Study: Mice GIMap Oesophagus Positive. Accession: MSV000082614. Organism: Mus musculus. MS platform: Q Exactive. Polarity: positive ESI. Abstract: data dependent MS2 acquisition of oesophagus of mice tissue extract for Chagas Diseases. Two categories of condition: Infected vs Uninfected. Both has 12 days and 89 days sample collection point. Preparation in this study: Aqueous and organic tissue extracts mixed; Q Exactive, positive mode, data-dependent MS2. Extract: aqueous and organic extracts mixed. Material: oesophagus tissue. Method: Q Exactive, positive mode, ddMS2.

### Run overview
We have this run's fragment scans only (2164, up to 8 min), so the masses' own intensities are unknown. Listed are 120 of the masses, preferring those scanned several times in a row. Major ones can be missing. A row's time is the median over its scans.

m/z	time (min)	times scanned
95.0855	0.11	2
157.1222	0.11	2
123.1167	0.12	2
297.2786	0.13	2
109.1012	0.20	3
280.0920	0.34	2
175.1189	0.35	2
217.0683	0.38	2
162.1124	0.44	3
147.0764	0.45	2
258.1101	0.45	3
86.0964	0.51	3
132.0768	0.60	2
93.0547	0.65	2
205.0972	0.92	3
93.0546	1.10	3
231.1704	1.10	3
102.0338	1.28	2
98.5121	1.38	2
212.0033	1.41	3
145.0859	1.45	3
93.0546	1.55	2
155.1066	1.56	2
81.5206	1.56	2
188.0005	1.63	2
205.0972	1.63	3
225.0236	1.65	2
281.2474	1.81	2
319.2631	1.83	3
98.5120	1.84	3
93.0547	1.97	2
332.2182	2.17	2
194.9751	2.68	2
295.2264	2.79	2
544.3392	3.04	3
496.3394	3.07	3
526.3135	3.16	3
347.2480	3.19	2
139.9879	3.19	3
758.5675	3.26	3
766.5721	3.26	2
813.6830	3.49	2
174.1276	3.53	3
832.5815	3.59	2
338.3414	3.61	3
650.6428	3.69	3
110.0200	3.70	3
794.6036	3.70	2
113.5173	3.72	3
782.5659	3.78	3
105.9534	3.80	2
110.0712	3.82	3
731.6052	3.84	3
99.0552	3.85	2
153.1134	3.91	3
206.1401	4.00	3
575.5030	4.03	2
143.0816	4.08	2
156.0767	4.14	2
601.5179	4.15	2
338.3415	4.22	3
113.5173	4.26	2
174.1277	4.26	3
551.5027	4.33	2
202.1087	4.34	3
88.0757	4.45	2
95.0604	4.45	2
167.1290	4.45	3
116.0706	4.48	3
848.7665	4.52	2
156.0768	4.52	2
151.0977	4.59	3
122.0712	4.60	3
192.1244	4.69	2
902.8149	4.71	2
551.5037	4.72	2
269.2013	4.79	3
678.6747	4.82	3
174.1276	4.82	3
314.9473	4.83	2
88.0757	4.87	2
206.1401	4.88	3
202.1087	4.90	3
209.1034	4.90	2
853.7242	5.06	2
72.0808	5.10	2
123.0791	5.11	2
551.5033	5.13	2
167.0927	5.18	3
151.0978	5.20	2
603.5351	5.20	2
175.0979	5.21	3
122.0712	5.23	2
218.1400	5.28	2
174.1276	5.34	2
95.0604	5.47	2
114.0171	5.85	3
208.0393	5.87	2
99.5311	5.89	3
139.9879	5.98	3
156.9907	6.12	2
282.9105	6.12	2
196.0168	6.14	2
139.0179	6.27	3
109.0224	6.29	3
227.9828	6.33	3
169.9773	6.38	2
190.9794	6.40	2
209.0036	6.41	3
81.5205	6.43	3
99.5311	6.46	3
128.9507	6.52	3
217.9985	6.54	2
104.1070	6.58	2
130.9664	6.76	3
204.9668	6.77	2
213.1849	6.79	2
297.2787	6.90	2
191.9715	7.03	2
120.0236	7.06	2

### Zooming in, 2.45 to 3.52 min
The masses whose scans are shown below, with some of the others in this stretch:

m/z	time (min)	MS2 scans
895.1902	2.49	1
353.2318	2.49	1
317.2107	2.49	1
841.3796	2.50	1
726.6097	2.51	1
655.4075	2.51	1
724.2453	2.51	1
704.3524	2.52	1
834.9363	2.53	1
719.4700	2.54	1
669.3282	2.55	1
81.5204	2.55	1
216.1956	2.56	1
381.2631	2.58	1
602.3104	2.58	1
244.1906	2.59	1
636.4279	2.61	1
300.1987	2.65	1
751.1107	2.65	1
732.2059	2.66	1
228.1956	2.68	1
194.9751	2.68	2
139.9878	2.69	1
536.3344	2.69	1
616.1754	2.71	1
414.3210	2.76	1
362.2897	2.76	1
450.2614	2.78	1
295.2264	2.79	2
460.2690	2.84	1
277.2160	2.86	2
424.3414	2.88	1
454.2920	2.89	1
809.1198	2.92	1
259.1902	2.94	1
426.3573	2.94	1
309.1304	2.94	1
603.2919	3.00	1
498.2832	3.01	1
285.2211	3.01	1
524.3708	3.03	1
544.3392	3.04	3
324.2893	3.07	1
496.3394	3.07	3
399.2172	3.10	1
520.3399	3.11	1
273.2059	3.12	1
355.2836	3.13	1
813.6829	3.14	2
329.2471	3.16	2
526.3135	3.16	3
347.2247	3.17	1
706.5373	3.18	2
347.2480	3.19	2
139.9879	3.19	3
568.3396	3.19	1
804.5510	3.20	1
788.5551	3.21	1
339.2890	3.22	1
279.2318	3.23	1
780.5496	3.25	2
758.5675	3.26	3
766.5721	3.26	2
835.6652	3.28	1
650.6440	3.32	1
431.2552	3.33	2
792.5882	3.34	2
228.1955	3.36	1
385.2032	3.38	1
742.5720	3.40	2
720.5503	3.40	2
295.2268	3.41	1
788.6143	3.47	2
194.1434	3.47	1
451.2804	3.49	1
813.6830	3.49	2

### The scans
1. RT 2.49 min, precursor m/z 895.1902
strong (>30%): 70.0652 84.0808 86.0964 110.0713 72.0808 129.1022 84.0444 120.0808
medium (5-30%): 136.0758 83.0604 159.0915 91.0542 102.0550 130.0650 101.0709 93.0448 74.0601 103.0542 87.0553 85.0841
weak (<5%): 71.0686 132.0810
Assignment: Low-mass fragments fit 110.0713 C5H8N3+, 86.0964 C5H12N+, 84.0808 C5H10N+, 72.0808 C4H10N+, 70.0652 C4H8N+. Commonly read as 110.0713 (histidine immonium), 86.0964 (leucine or isoleucine immonium), 84.0808 (lysine or pipecolate immonium), though other structures fit. No confident formula. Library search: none.

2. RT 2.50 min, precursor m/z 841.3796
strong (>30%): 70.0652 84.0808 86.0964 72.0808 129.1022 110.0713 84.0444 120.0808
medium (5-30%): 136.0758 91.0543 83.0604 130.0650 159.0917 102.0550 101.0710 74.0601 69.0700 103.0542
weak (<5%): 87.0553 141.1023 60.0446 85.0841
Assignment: Low-mass fragments fit 129.1022 C6H13N2O+, 86.0964 C5H12N+, 84.0808 C5H10N+, 72.0808 C4H10N+, 70.0652 C4H8N+. Commonly read as 86.0964 (leucine or isoleucine immonium), 84.0808 (lysine or pipecolate immonium), 70.0652 (proline immonium), though other structures fit. No confident formula. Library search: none.

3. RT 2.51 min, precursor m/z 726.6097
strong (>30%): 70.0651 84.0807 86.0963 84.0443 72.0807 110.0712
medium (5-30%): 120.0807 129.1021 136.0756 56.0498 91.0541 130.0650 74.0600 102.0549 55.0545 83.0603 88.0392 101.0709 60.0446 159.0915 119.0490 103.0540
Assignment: Low-mass fragments fit 86.0963 C5H12N+, 84.0807 C5H10N+, 84.0443 C4H6NO+, 72.0807 C4H10N+, 70.0651 C4H8N+. Commonly read as 86.0963 (leucine or isoleucine immonium), 84.0807 (lysine or pipecolate immonium), 84.0443 (glutamate or glutamine fragment), though other structures fit. No confident formula. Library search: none.

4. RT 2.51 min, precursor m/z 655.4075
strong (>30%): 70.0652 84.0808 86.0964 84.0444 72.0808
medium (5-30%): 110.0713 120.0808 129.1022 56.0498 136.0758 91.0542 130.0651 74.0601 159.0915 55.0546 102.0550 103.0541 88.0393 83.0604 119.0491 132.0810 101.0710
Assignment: Low-mass fragments fit 86.0964 C5H12N+, 84.0808 C5H10N+, 84.0444 C4H6NO+, 72.0808 C4H10N+, 70.0652 C4H8N+. Commonly read as 86.0964 (leucine or isoleucine immonium), 84.0808 (lysine or pipecolate immonium), 84.0444 (glutamate or glutamine fragment), though other structures fit. No confident formula. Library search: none.

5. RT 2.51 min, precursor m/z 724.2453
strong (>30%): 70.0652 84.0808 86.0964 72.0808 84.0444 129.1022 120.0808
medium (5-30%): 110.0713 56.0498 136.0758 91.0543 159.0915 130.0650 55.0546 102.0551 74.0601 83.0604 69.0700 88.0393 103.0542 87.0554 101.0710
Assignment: Low-mass fragments fit 86.0964 C5H12N+, 84.0808 C5H10N+, 84.0444 C4H6NO+, 72.0808 C4H10N+, 70.0652 C4H8N+. Commonly read as 86.0964 (leucine or isoleucine immonium), 84.0808 (lysine or pipecolate immonium), 84.0444 (glutamate or glutamine fragment), though other structures fit. Ranked ion formulas (unconfirmed): C34H38N5O13+, score 0.11. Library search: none.

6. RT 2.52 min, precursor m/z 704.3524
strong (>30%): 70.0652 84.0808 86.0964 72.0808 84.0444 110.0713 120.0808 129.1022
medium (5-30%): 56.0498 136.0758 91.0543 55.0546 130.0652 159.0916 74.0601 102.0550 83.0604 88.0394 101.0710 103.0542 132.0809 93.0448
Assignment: Low-mass fragments fit 86.0964 C5H12N+, 84.0808 C5H10N+, 84.0444 C4H6NO+, 72.0808 C4H10N+, 70.0652 C4H8N+. Commonly read as 86.0964 (leucine or isoleucine immonium), 84.0808 (lysine or pipecolate immonium), 84.0444 (glutamate or glutamine fragment), though other structures fit. No confident formula. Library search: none.

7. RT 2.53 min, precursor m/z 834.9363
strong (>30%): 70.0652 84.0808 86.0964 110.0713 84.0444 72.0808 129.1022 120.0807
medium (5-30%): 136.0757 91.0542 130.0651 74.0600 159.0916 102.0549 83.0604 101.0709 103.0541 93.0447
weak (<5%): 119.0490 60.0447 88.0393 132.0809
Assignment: Low-mass fragments fit 110.0713 C5H8N3+, 86.0964 C5H12N+, 84.0808 C5H10N+, 84.0444 C4H6NO+, 70.0652 C4H8N+. Commonly read as 110.0713 (histidine immonium), 86.0964 (leucine or isoleucine immonium), 84.0808 (lysine or pipecolate immonium), though other structures fit. No confident formula. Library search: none.

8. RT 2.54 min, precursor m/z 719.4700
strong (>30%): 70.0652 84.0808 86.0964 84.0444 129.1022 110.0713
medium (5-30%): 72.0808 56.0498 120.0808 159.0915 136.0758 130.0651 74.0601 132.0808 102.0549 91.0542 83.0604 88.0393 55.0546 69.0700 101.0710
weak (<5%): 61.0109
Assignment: Low-mass fragments fit 129.1022 C6H13N2O+, 86.0964 C5H12N+, 84.0808 C5H10N+, 84.0444 C4H6NO+, 70.0652 C4H8N+. Commonly read as 86.0964 (leucine or isoleucine immonium), 84.0808 (lysine or pipecolate immonium), 84.0444 (glutamate or glutamine fragment), though other structures fit. Ranked ion formulas (unconfirmed): C36H67N2O12+, score 0.12. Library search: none.

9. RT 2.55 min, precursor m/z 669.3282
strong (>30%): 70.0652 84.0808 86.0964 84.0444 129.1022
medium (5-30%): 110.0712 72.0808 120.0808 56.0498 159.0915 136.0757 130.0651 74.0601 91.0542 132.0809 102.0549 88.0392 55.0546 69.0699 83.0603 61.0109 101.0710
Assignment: Low-mass fragments fit 129.1022 C6H13N2O+, 86.0964 C5H12N+, 84.0808 C5H10N+, 84.0444 C4H6NO+, 70.0652 C4H8N+. Commonly read as 86.0964 (leucine or isoleucine immonium), 84.0808 (lysine or pipecolate immonium), 84.0444 (glutamate or glutamine fragment), though other structures fit. Ranked ion formulas (unconfirmed): C25H53N2O18+, score 0.15. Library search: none.

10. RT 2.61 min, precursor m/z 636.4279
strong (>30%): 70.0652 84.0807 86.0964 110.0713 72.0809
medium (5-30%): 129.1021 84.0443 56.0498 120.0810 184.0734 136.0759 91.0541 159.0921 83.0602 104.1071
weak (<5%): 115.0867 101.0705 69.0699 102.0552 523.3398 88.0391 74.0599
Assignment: Low-mass fragments fit 110.0713 C5H8N3+, 86.0964 C5H12N+, 84.0807 C5H10N+, 72.0809 C4H10N+, 70.0652 C4H8N+. Commonly read as 110.0713 (histidine immonium), 84.0807 (lysine or pipecolate immonium), 70.0652 (proline immonium), though other structures fit. No confident formula. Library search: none.

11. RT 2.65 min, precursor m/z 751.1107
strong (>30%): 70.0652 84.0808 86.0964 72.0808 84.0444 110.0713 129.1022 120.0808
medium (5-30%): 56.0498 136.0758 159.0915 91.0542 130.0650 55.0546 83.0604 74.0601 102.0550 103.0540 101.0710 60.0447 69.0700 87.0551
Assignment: Low-mass fragments fit 86.0964 C5H12N+, 84.0808 C5H10N+, 84.0444 C4H6NO+, 72.0808 C4H10N+, 70.0652 C4H8N+. Commonly read as 86.0964 (leucine or isoleucine immonium), 84.0808 (lysine or pipecolate immonium), 84.0444 (glutamate or glutamine fragment), though other structures fit. No confident formula. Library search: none.

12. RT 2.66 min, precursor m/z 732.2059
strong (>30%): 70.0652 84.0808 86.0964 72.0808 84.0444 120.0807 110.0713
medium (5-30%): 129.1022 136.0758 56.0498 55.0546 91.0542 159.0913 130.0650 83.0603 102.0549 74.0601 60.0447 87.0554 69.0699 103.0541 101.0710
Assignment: Low-mass fragments fit 86.0964 C5H12N+, 84.0808 C5H10N+, 84.0444 C4H6NO+, 72.0808 C4H10N+, 70.0652 C4H8N+. Commonly read as 84.0808 (lysine or pipecolate immonium), 84.0444 (glutamate or glutamine fragment), 70.0652 (proline immonium), though other structures fit. No confident formula. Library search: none.

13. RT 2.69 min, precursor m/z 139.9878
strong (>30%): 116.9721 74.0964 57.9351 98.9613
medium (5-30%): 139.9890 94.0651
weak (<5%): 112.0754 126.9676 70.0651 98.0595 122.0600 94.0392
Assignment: No confident formula. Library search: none.

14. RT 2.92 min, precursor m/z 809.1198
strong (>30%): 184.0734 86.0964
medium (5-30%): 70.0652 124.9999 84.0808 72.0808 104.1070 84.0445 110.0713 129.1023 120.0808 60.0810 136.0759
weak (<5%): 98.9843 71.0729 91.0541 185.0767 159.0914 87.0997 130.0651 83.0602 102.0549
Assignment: Low-mass fragments fit 104.1070 C5H14NO+, 86.0964 C5H12N+, 84.0808 C5H10N+, 72.0808 C4H10N+, 70.0652 C4H8N+. Commonly read as 84.0808 (lysine or pipecolate immonium), 70.0652 (proline immonium), though other structures fit. No confident formula. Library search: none.

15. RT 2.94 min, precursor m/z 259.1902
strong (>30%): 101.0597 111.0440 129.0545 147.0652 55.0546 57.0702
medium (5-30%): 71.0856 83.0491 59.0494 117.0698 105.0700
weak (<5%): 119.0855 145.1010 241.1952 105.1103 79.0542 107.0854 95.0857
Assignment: Assigned ions: 147.0652 C6H11O4+, 129.0545 C6H9O3+, 111.0440 C6H7O2+, 101.0597 C5H9O2+. Likely Mono(2-ethylhexyl) adipate, CCCCC(CC)COC(=O)CCCCC(=O)O or a close isomer (C14H26O4, [M+H]+). Estimated probability 0.82.
Structure candidates for C14H26O4 [M+H]+, most likely first: Mono(2-ethylhexyl) adipate, CCCCC(CC)COC(=O)CCCCC(=O)O (40%); Diisobutyl adipate, CC(C)COC(=O)CCCCC(=O)OCC(C)C (4%); something else (56%)

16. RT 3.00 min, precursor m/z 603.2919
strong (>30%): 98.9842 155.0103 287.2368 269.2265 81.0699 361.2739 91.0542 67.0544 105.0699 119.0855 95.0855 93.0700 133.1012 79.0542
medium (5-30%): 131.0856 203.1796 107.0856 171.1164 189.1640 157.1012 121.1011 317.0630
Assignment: Fragments: 287.2368 C20H31O+, 269.2265 C20H29+, 155.0103 C3H8O5P+, 98.9842 H4O4P+. Best ion formula, uncertain: C29H48O11P+. Estimated probability 0.69.

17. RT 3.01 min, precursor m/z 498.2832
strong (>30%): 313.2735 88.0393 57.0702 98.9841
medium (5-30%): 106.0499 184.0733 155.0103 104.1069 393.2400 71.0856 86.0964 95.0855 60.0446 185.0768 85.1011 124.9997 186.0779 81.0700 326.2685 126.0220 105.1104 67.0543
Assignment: Fragments: 313.2735 C19H37O3+, 88.0393 C3H6NO2+. A weak lead: LPS 16:0, C22H44NO9P, [M+H]+. Estimated probability 0.60.

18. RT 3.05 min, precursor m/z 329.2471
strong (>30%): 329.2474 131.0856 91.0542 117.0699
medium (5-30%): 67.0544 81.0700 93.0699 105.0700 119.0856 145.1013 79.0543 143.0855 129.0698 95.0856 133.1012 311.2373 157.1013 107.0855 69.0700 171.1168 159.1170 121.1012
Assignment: Precursor loses H2O to 311.2373. Fragment formulas: 131.0856 C10H11+, 117.0699 C9H9+, 91.0542 C7H7+. Likely the lipid FA 22:5;O (C22H34O3, [M+H-H2O]+). Estimated probability 0.82.

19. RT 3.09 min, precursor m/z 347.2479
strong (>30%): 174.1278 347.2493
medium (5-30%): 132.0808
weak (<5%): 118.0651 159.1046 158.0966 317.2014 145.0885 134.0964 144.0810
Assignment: Likely 2,2,4-Trimethyl-1,2-dihydroquinoline, CC1=CC(C)(C)Nc2ccccc21 (C12H15N, [2M+H]+). This ion alone may not settle the call. Estimated probability 0.74.

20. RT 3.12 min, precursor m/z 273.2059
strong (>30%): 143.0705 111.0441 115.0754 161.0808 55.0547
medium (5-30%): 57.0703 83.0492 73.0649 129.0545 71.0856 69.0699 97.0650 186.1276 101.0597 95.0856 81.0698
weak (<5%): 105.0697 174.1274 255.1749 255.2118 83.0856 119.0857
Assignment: Fragment formulas: 143.0705 C7H11O3+, 115.0754 C6H11O2+, 111.0441 C6H7O2+. [M+H]+ of C15H28O4; a weak lead is 1-O-ethyl 6-O-heptyl hexanedioate, CCCCCCCOC(=O)CCCCC(=O)OCC or something close to it. Estimated probability 0.50.

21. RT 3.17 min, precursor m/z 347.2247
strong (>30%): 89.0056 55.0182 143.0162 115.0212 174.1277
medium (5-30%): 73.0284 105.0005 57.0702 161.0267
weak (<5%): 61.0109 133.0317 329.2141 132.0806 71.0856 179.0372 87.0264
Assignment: Fragment formulas: 143.0162 C6H7O2S+, 115.0212 C5H7OS+, 105.0005 C3H5O2S+, 89.0056 C3H5OS+, 73.0284 C3H5O2+, 55.0182 C3H3O+. [M+H]+ of C18H34O4S; a weak lead is 3-(3-dodecoxy-3-oxopropyl)sulfanylpropanoic acid, CCCCCCCCCCCCOC(=O)CCSCCC(=O)O or something close to it. Estimated probability 0.65.

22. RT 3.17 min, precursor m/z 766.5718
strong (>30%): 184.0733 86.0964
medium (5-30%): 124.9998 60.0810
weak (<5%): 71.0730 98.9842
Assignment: Peaks explained: 184.0733 C5H15NO4P+, 124.9998 C2H6O4P+, 86.0964 C5H12N+, 60.0810 C3H10N+. [M+H]+ of PC O-36:5, C44H80NO7P (rule-based lipid annotation).

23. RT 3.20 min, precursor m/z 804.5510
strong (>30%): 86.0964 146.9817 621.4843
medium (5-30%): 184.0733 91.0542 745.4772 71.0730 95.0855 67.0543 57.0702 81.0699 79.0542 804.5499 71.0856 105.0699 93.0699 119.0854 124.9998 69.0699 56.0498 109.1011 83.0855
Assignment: Precursor loses C3H9N to 745.4772. Fragments: 146.9817 C2H5NaO4P+, 86.0964 C5H12N+. A weak lead: PC 36:4, C44H80NO8P, [M+Na]+. Estimated probability 0.58.

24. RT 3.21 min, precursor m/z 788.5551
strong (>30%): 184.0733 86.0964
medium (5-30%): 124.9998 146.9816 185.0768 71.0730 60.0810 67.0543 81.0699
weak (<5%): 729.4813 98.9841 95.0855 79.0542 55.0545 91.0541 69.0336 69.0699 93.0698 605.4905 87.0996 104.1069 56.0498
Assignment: Elutes with scan 22, and together they fit one molecule, C44H80NO7P, as [M+H]+ there and [M+Na]+ here. The ion is then C44H80NNaO7P+.

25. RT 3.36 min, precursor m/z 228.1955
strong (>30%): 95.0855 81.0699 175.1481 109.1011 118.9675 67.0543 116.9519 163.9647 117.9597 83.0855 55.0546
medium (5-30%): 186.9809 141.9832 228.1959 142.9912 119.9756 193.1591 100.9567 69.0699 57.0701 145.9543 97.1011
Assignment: Precursor loses H2O + NH3 to 193.1591. Low-mass fragments fit 109.1011 C8H13+, 95.0855 C7H11+, 83.0855 C6H11+, 81.0699 C6H9+, 67.0543 C5H7+. Ranked ion formulas (unconfirmed): C13H26NO2+, score 0.31. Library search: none.

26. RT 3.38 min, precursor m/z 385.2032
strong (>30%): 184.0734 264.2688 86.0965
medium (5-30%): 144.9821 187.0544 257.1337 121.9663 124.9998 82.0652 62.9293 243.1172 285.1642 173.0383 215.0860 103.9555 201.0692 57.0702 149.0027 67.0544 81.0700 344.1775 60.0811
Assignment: Low-mass fragments fit 86.0965 C5H12N+, 82.0652 C5H8N+, 81.0700 C6H9+, 67.0544 C5H7+, 57.0702 C4H9+. No confident formula. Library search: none.

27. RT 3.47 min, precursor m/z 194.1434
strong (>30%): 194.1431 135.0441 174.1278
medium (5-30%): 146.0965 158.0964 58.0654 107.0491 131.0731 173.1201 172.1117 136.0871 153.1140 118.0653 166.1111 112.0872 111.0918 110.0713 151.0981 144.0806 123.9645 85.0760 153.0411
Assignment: Low-mass fragments fit 58.0654 C3H8N+. No confident formula. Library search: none.

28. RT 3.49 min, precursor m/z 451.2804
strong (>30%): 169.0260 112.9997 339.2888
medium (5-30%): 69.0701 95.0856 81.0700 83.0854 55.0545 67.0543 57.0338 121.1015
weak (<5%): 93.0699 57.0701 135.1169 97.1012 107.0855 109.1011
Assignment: Fragments: 169.0260 C4H10O5P+, 112.9997 CH6O4P+. [M+H]+ of C22H43O7P; a weak lead is CCCCCCCCC=CCCCCCCCC(=O)OCC(O)COP(=O)(O)OC or something close to it. Estimated probability 0.50.

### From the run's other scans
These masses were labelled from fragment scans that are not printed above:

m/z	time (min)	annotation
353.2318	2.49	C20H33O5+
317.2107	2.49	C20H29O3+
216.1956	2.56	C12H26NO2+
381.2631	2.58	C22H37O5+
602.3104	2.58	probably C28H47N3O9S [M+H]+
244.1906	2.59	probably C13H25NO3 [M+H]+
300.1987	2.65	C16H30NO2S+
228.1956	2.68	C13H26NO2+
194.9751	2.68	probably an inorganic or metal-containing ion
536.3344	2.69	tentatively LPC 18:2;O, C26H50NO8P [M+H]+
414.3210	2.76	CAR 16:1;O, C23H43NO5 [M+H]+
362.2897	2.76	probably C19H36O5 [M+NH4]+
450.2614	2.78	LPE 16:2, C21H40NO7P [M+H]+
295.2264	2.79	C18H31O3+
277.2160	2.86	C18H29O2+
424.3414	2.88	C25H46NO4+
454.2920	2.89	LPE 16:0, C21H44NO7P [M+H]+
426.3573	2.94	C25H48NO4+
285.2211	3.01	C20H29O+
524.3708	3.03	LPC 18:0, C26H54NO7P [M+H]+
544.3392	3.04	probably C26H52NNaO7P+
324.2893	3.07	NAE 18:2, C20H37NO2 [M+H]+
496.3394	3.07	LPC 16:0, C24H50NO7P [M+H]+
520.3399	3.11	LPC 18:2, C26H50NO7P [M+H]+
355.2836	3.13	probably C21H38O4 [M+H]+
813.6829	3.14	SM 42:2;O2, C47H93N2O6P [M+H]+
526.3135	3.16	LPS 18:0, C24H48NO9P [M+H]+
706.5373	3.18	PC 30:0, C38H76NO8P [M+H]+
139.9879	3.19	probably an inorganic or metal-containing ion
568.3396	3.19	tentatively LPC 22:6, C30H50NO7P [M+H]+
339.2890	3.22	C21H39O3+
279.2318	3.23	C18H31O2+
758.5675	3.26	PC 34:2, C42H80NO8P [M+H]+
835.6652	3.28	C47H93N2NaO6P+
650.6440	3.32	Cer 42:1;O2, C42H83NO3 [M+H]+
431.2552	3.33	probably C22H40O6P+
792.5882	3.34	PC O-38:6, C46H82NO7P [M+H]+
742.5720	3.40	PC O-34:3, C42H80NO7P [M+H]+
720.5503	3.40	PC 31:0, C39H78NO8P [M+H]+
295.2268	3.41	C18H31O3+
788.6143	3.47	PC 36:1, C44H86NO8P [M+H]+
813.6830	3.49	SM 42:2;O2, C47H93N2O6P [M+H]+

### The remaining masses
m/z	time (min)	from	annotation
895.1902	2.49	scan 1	no label
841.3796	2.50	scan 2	no label
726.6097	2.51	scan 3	no label
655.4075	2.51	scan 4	no label
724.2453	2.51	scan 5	no label
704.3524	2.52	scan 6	no label
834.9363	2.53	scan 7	no label
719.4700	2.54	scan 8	no label
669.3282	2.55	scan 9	no label
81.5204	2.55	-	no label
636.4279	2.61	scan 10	no label
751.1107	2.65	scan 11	no label
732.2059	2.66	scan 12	no label
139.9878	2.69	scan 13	no label
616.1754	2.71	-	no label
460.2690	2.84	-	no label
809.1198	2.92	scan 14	no label
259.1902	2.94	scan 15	likely Mono(2-ethylhexyl) adipate or an isomer, C14H26O4 [M+H]+, usually a lab contaminant
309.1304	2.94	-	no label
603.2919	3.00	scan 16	tentatively C29H48O11P+
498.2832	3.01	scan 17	tentatively LPS 16:0, C22H44NO9P [M+H]+
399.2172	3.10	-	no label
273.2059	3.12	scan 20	tentatively 1-O-ethyl 6-O-heptyl hexanedioate or an isomer, C15H28O4 [M+H]+, usually a lab contaminant
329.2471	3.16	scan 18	likely FA 22:5;O, C22H34O3 [M+H-H2O]+
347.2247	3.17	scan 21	tentatively 3-(3-dodecoxy-3-oxopropyl)sulfanylpropanoic acid or an isomer, C18H34O4S [M+H]+, usually a lab contaminant
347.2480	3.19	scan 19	likely 2,2,4-Trimethyl-1,2-dihydroquinoline, C12H15N [2M+H]+, usually a lab contaminant
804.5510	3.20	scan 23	tentatively PC 36:4, C44H80NO8P [M+Na]+
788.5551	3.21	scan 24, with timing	probably [M+Na]+ of the molecule that gives 766.5721 (PC O-36:5)
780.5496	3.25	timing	probably [M+Na]+ of the molecule that gives 758.5675 (PC 34:2)
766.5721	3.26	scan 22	PC O-36:5, C44H80NO7P [M+H]+
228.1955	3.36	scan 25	no label
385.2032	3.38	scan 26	no label
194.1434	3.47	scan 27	no label
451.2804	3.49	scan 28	tentatively CCCCCCCCC=CCCCCCCCC(=O)OCC(O)COP(=O)(O)OC or an isomer, C22H43O7P [M+H]+

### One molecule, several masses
- At 3.26 min, 2 masses probably come from one molecule, PC 34:2 (C42H80NO8P): 758.5675 [M+H]+ and 780.5496 [M+Na]+.
- At 3.26 min, 2 masses probably come from one molecule, PC O-36:5 (C44H80NO7P): 766.5721 [M+H]+ and 788.5551 [M+Na]+.